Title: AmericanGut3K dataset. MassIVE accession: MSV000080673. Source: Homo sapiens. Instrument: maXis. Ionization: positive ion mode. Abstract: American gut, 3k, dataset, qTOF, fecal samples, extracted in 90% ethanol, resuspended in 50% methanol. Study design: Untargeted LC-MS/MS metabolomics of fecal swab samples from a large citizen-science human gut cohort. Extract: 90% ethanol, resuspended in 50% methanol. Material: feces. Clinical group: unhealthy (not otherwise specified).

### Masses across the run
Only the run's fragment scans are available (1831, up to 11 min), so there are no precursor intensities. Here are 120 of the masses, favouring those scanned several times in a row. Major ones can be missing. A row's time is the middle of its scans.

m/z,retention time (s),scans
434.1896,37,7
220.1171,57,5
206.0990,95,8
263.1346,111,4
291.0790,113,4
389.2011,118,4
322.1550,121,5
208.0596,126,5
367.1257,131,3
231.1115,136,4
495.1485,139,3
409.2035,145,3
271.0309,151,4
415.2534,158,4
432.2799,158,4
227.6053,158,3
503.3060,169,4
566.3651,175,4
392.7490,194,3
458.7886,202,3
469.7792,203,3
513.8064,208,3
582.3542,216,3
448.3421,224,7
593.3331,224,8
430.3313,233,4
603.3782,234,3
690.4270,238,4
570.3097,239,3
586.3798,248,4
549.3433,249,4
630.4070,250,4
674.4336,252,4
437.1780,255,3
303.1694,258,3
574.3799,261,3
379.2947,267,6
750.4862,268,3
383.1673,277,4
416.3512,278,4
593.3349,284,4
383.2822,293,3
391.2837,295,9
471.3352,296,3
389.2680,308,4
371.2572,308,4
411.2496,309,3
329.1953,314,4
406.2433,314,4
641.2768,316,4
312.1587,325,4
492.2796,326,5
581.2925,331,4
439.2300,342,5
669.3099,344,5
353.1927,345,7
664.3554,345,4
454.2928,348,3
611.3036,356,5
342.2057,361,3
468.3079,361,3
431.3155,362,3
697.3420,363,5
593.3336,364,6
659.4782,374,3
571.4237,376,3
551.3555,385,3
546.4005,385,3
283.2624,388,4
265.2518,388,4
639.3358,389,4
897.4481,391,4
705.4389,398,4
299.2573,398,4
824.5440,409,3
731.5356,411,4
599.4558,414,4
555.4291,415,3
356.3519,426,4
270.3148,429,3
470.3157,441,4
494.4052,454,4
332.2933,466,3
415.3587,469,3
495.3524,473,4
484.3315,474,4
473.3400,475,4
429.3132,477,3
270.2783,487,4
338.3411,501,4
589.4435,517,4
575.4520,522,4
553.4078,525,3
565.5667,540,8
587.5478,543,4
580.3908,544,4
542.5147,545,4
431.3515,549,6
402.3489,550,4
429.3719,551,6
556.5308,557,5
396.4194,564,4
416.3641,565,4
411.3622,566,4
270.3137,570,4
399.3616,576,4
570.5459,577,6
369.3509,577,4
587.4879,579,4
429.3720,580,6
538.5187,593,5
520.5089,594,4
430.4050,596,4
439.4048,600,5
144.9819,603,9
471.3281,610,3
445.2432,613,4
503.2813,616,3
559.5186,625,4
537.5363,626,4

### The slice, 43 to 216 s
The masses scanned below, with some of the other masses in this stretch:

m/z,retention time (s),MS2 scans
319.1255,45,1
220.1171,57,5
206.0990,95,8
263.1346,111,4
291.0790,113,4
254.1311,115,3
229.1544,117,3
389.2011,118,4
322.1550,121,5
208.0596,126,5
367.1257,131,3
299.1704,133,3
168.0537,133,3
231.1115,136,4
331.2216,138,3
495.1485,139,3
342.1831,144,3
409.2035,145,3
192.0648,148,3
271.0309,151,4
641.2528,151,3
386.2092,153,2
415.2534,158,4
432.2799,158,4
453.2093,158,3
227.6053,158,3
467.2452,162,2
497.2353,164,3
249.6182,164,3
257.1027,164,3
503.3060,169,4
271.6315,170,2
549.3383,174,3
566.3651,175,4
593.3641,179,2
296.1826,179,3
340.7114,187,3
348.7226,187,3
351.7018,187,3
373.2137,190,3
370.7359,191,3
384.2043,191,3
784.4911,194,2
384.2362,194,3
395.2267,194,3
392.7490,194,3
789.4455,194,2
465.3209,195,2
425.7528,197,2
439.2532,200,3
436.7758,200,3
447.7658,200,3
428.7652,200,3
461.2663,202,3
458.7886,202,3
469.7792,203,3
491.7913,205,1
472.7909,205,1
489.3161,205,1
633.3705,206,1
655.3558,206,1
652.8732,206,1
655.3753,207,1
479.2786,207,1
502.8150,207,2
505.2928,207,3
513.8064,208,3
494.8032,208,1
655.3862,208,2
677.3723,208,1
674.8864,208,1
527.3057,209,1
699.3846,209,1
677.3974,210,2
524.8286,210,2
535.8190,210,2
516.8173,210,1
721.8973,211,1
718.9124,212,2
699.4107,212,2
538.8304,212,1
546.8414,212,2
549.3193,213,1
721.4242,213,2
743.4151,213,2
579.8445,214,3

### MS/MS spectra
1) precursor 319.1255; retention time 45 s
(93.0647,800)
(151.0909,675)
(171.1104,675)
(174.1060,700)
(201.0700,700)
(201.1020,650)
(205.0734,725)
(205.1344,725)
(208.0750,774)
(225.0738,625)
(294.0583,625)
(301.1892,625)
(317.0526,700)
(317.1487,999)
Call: Ion formula probably C14H20N2NaO5+. Another ion of the same compound would help confirm this.

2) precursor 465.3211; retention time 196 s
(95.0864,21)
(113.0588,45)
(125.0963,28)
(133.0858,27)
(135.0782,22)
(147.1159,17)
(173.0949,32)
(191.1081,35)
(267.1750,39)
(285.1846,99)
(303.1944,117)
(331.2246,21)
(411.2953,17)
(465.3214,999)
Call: Ion formula C27H45O6+; adduct and structure open. (p = 0.93).
Ranked candidates for C27H44O6 [M+H]+:
  CC(C)(O)CCC(O)C(C)(O)C1CCC2C3=CC(=O)C4CC(O)C(O)CC4(C)C3CCC21C 0.14
  CC(CO)CCCC(C)(O)C1CCC2(O)C3=CC(=O)C4CC(O)C(O)CC4(C)C3CCC12C 0.07
  Alliogenin, CC1CCC2(OC1)OC1CC3C4CC(O)C5(O)CC(O)C(O)CC5(C)C4CCC3(C)C1C2C 0.06
  CC(CC(O)CC(C)(C)O)C1CCC2(O)C3=CC(=O)C4CC(O)C(O)CC4(C)C3CCC12C 0.03
  not listed 0.70
Fragment ions:
  465.3214 precursor
  331.2246 C21H31O3+
  303.1944 C19H27O3+
  173.0949 C12H13O+
  147.1159 C11H15+
  125.0963 C8H13O+
  113.0588 C6H9O2+

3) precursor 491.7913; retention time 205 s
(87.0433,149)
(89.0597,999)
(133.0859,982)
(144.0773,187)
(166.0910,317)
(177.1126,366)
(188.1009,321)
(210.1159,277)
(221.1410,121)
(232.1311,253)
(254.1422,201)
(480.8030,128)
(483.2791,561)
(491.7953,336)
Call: Small ions: 133.0859 C6H13O3+, 89.0597 C4H9O2+, 87.0433 C4H7O2+. Possible markers: 133.0859 (polyethylene glycol unit), 89.0597 (polyethylene glycol unit).

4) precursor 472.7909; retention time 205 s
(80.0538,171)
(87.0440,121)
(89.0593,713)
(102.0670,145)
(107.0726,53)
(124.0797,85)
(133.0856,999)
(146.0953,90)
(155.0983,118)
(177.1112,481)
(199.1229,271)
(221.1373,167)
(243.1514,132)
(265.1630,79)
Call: Small ions: 146.0953 C10H12N+, 133.0856 C6H13O3+, 89.0593 C4H9O2+, 87.0440 C4H7O2+. Possible markers: 133.0856 (polyethylene glycol unit), 89.0593 (polyethylene glycol unit).

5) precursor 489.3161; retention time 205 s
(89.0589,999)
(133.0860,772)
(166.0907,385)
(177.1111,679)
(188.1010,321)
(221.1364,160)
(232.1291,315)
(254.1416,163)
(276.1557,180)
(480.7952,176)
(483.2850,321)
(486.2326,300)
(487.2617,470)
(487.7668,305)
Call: Small ions: 133.0860 C6H13O3+, 89.0589 C4H9O2+. Possible markers: 133.0860 (polyethylene glycol unit), 89.0589 (polyethylene glycol unit).

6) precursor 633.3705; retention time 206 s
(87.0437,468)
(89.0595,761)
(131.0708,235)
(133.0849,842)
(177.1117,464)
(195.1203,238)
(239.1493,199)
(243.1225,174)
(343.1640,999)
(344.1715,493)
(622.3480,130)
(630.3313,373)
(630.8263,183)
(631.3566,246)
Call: Ion formula probably C28H57O15+. This scan alone may not settle the call.

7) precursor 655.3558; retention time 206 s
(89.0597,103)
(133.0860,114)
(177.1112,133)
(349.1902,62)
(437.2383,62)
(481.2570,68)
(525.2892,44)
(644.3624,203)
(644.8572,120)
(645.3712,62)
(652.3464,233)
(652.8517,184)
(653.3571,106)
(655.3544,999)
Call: Small ions: 133.0860 C6H13O3+, 89.0597 C4H9O2+. Possible markers: 133.0860 (polyethylene glycol unit), 89.0597 (polyethylene glycol unit).

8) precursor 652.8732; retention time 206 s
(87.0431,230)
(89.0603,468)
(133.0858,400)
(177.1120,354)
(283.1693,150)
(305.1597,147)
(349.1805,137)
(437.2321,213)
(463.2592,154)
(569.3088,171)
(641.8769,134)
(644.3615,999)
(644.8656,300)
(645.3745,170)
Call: Small ions: 133.0858 C6H13O3+, 89.0603 C4H9O2+, 87.0431 C4H7O2+. Possible markers: 133.0858 (polyethylene glycol unit), 89.0603 (polyethylene glycol unit).

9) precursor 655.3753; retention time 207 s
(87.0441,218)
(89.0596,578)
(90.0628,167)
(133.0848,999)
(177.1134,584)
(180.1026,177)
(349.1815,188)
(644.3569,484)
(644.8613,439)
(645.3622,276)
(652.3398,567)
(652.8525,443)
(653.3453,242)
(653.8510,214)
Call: Small ions: 89.0596 C4H9O2+, 87.0441 C4H7O2+. Possible markers: 89.0596 (polyethylene glycol unit).

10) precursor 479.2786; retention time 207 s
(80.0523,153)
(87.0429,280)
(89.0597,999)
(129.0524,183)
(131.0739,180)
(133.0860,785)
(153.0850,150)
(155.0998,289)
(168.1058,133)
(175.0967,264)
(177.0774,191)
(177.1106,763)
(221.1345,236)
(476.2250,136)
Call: Small ions: 133.0860 C6H13O3+, 89.0597 C4H9O2+, 87.0429 C4H7O2+. Possible markers: 133.0860 (polyethylene glycol unit), 89.0597 (polyethylene glycol unit).

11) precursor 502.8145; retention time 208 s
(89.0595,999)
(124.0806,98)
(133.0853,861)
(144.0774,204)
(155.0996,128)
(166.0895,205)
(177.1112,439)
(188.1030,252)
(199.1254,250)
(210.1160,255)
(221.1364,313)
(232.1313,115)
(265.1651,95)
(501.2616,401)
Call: Small ions: 89.0595 C4H9O2+. Possible markers: 89.0595 (polyethylene glycol unit).

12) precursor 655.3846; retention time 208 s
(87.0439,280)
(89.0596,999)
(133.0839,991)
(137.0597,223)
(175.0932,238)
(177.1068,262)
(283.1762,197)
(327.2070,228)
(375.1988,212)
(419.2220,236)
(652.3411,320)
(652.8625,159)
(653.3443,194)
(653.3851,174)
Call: Small ions: 89.0596 C4H9O2+, 87.0439 C4H7O2+. Possible markers: 89.0596 (polyethylene glycol unit).

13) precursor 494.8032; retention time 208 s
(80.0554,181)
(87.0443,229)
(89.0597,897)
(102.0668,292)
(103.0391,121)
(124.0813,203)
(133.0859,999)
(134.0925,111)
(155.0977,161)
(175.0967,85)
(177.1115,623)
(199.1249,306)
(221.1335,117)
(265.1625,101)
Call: Small ions: 133.0859 C6H13O3+, 103.0391 C4H7O3+, 89.0597 C4H9O2+, 87.0443 C4H7O2+. Possible markers: 133.0859 (polyethylene glycol unit), 89.0597 (polyethylene glycol unit).

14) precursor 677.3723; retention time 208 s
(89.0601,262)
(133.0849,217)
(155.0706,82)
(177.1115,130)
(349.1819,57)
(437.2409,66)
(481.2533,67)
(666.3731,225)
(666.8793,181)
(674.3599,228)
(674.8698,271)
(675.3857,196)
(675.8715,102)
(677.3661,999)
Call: Ion formula probably C31H58NaO14+. Another ion of the same compound would help confirm this.

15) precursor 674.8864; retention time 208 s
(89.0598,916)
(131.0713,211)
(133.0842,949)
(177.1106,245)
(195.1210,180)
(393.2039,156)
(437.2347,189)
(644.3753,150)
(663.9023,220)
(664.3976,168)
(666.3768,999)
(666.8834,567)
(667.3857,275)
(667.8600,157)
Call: Small ions: 89.0598 C4H9O2+. Possible markers: 89.0598 (polyethylene glycol unit).

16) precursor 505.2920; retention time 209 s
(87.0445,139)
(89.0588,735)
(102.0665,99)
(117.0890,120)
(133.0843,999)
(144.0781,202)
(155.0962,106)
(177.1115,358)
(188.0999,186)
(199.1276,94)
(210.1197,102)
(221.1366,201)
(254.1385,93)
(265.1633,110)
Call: Small ions: 89.0588 C4H9O2+, 87.0445 C4H7O2+. Possible markers: 89.0588 (polyethylene glycol unit).

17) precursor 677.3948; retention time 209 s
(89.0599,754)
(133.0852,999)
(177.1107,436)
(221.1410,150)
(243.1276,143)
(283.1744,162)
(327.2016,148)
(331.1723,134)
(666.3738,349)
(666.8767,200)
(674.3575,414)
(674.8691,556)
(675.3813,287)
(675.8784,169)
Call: Ion formula probably C30H61O16+. This scan alone may not settle the call. (p = 0.74).
Fragment ions:
  331.1723 C16H27O7+
  327.2016 C14H31O8+
  283.1744 C12H27O7+
  177.1107 C8H17O4+
  133.0852 C6H13O3+
  89.0599 C4H9O2+

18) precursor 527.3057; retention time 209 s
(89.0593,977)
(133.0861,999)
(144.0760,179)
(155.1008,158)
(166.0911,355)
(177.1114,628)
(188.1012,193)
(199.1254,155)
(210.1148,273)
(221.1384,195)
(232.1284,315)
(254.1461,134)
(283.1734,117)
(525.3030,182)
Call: Ion formula probably C24H47O12+. This scan alone may not settle the call. (p = 0.72).
Fragment ions:
  283.1734 C12H27O7+
  221.1384 C10H21O5+
  177.1114 C8H17O4+
  133.0861 C6H13O3+
  89.0593 C4H9O2+

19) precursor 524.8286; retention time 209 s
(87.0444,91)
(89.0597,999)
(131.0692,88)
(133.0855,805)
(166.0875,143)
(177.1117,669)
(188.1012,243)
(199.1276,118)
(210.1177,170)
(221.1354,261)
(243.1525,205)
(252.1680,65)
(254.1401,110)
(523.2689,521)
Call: Small ions: 89.0597 C4H9O2+, 87.0444 C4H7O2+. Possible markers: 89.0597 (polyethylene glycol unit).

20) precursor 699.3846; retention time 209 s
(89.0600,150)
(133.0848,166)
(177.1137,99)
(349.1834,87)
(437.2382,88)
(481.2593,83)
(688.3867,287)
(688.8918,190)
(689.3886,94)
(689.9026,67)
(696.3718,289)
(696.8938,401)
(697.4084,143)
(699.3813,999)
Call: Small ions: 89.0600 C4H9O2+. Possible markers: 89.0600 (polyethylene glycol unit).

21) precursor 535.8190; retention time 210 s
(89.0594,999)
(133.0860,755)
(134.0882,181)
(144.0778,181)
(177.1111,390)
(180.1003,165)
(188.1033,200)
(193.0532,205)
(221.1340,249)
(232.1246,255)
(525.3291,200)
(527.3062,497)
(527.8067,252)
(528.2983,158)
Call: Small ions: 133.0860 C6H13O3+, 89.0594 C4H9O2+. Possible markers: 133.0860 (polyethylene glycol unit), 89.0594 (polyethylene glycol unit).

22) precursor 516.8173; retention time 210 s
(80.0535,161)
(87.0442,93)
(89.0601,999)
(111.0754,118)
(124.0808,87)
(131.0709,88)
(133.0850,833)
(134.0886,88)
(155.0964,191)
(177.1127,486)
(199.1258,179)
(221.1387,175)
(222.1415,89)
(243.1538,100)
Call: Small ions: 89.0601 C4H9O2+, 87.0442 C4H7O2+. Possible markers: 89.0601 (polyethylene glycol unit).

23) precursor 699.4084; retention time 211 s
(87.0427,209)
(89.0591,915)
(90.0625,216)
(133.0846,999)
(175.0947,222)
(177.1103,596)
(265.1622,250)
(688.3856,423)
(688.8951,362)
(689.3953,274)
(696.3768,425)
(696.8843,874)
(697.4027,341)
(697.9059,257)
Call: Small ions: 89.0591 C4H9O2+, 87.0427 C4H7O2+. Possible markers: 89.0591 (polyethylene glycol unit).

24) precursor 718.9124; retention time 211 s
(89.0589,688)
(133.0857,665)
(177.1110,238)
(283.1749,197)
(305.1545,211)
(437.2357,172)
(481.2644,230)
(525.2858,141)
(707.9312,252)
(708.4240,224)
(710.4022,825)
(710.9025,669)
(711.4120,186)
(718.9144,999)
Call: Small ions: 133.0857 C6H13O3+, 89.0589 C4H9O2+. Possible markers: 133.0857 (polyethylene glycol unit), 89.0589 (polyethylene glycol unit).

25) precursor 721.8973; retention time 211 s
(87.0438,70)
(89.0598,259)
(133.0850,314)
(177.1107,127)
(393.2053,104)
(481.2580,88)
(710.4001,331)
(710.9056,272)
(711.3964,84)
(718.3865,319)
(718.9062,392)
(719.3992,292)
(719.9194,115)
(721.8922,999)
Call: Small ions: 89.0598 C4H9O2+, 87.0438 C4H7O2+. Possible markers: 89.0598 (polyethylene glycol unit).

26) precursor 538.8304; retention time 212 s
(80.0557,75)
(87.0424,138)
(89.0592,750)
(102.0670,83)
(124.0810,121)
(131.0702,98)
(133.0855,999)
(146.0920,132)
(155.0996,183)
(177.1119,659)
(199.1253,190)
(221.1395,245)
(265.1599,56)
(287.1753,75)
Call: Small ions: 131.0702 C6H11O3+, 89.0592 C4H9O2+. Possible markers: 89.0592 (polyethylene glycol unit).

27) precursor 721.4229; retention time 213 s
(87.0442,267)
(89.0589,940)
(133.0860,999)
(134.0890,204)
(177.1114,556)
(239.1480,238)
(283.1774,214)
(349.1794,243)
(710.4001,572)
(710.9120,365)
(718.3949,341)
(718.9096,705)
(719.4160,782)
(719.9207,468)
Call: Small ions: 133.0860 C6H13O3+, 89.0589 C4H9O2+, 87.0442 C4H7O2+. Possible markers: 133.0860 (polyethylene glycol unit), 89.0589 (polyethylene glycol unit).

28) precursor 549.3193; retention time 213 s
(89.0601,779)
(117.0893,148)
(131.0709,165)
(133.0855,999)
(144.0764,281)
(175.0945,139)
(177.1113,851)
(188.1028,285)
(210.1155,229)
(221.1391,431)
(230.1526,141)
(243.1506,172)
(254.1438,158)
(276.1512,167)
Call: Small ions: 89.0601 C4H9O2+. Possible markers: 89.0601 (polyethylene glycol unit).

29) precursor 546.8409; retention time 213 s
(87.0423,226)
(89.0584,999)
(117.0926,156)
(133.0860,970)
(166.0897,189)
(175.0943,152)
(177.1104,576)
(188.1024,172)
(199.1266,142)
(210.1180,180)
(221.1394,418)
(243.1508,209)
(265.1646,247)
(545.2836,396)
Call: Small ions: 133.0860 C6H13O3+, 89.0584 C4H9O2+. Possible markers: 133.0860 (polyethylene glycol unit), 89.0584 (polyethylene glycol unit).

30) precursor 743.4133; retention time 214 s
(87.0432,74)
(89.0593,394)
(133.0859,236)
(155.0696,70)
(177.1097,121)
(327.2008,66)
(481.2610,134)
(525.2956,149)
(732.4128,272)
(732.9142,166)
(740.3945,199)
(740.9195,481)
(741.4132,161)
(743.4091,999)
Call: Small ions: 133.0859 C6H13O3+, 89.0593 C4H9O2+, 87.0432 C4H7O2+. Possible markers: 133.0859 (polyethylene glycol unit), 89.0593 (polyethylene glycol unit).

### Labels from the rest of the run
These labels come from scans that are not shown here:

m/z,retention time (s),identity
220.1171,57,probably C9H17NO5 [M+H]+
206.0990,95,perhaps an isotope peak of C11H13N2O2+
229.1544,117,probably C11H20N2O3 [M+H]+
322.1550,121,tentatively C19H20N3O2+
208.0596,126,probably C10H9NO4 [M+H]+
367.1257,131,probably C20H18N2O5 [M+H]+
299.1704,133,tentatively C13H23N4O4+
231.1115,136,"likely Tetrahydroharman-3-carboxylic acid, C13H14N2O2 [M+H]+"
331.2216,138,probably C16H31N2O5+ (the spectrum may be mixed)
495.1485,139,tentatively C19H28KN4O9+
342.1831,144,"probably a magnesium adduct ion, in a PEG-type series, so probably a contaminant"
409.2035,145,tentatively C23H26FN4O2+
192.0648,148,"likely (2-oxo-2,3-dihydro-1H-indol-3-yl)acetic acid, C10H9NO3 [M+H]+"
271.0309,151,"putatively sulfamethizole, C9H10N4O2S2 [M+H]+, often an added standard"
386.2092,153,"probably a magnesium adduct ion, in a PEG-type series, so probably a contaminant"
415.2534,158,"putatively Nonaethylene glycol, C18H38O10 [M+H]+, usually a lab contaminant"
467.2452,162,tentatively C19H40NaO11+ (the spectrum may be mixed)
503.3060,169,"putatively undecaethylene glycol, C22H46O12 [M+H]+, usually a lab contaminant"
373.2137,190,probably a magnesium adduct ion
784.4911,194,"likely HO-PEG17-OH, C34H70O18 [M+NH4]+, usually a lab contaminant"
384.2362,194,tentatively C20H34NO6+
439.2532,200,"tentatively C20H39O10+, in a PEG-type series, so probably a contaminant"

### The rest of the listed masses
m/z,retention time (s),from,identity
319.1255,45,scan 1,tentatively C14H20N2NaO5+
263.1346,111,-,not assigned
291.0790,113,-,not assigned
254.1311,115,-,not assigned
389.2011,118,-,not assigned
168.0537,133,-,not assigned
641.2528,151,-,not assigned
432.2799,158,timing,"probably [M+NH4]+ of the molecule that gives 415.2534 (putatively Nonaethylene glycol), usually a lab contaminant"
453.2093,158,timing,"probably [M+K]+ of the molecule that gives 415.2534 (putatively Nonaethylene glycol), usually a lab contaminant"
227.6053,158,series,"probably an ethoxylated polymer, in a series 44.026 Da apart in neutral mass"
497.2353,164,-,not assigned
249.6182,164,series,"probably an ethoxylated polymer, in a series 44.026 Da apart in neutral mass"
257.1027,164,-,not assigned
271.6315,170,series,"probably an ethoxylated polymer, in a series 44.026 Da apart in neutral mass"
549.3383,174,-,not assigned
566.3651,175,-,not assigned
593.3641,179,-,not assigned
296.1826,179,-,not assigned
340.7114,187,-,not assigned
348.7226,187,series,"probably an ethoxylated polymer, in a series 44.026 Da apart in neutral mass"
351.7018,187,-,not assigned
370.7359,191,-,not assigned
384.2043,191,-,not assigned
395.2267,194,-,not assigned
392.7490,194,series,"probably an ethoxylated polymer, in a series 44.026 Da apart in neutral mass"
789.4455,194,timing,"probably [M+Na]+ of the molecule that gives 784.4911 (likely HO-PEG17-OH), usually a lab contaminant"
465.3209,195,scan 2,C27H45O6+
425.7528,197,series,"probably an ethoxylated polymer, in a series 44.026 Da apart in neutral mass"
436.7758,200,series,"probably an ethoxylated polymer, in a series 44.026 Da apart in neutral mass"
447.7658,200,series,"probably an ethoxylated polymer, in a series 44.026 Da apart in neutral mass"
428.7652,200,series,"probably an ethoxylated polymer, in a series 44.026 Da apart in neutral mass"
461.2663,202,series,"probably an ethoxylated polymer, in a series 44.026 Da apart in neutral mass"
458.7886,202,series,"probably an ethoxylated polymer, in a series 44.026 Da apart in neutral mass"
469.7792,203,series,"probably an ethoxylated polymer, in a series 44.026 Da apart in neutral mass"
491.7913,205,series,"probably an ethoxylated polymer, in a series 44.026 Da apart in neutral mass"
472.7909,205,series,"probably an ethoxylated polymer, in a series 44.026 Da apart in neutral mass"
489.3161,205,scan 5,not assigned
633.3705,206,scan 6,"tentatively C28H57O15+, in a PEG-type series, so probably a contaminant"
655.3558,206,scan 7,not assigned
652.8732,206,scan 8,not assigned
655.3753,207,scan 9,not assigned
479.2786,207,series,"probably an ethoxylated polymer, in a series 44.026 Da apart in neutral mass"
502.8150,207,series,"probably an ethoxylated polymer, in a series 44.026 Da apart in neutral mass"
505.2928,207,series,"probably an ethoxylated polymer, in a series 44.026 Da apart in neutral mass"
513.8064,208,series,"probably an ethoxylated polymer, in a series 44.026 Da apart in neutral mass"
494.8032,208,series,"probably an ethoxylated polymer, in a series 44.026 Da apart in neutral mass"
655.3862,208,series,"probably an ethoxylated polymer, in a series 44.026 Da apart in neutral mass"
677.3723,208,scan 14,tentatively C31H58NaO14+
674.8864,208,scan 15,not assigned
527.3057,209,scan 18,"tentatively C24H47O12+, in a PEG-type series, so probably a contaminant"
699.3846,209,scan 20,not assigned
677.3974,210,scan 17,"tentatively C30H61O16+, in a PEG-type series, so probably a contaminant"
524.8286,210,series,"probably an ethoxylated polymer, in a series 44.026 Da apart in neutral mass"
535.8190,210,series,"probably an ethoxylated polymer, in a series 44.026 Da apart in neutral mass"
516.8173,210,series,"probably an ethoxylated polymer, in a series 44.026 Da apart in neutral mass"
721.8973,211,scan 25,not assigned
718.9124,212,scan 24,not assigned
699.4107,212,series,"probably an ethoxylated polymer, in a series 44.026 Da apart in neutral mass"
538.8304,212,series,"probably an ethoxylated polymer, in a series 44.026 Da apart in neutral mass"
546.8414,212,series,"probably an ethoxylated polymer, in a series 44.026 Da apart in neutral mass"
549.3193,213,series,"probably an ethoxylated polymer, in a series 44.026 Da apart in neutral mass"
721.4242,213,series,"probably an ethoxylated polymer, in a series 44.026 Da apart in neutral mass"
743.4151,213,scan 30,not assigned
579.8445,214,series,"probably an ethoxylated polymer, in a series 44.026 Da apart in neutral mass"

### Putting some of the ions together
- At 158 s, 3 masses probably come from one molecule, putatively Nonaethylene glycol (C18H38O10), usually a lab contaminant: 415.2534 [M+H]+, 432.2799 [M+NH4]+ and 453.2093 [M+K]+.
- At 194 s, 2 masses probably come from one molecule, likely HO-PEG17-OH (C34H70O18), usually a lab contaminant: 784.4911 [M+NH4]+ and 789.4455 [M+Na]+.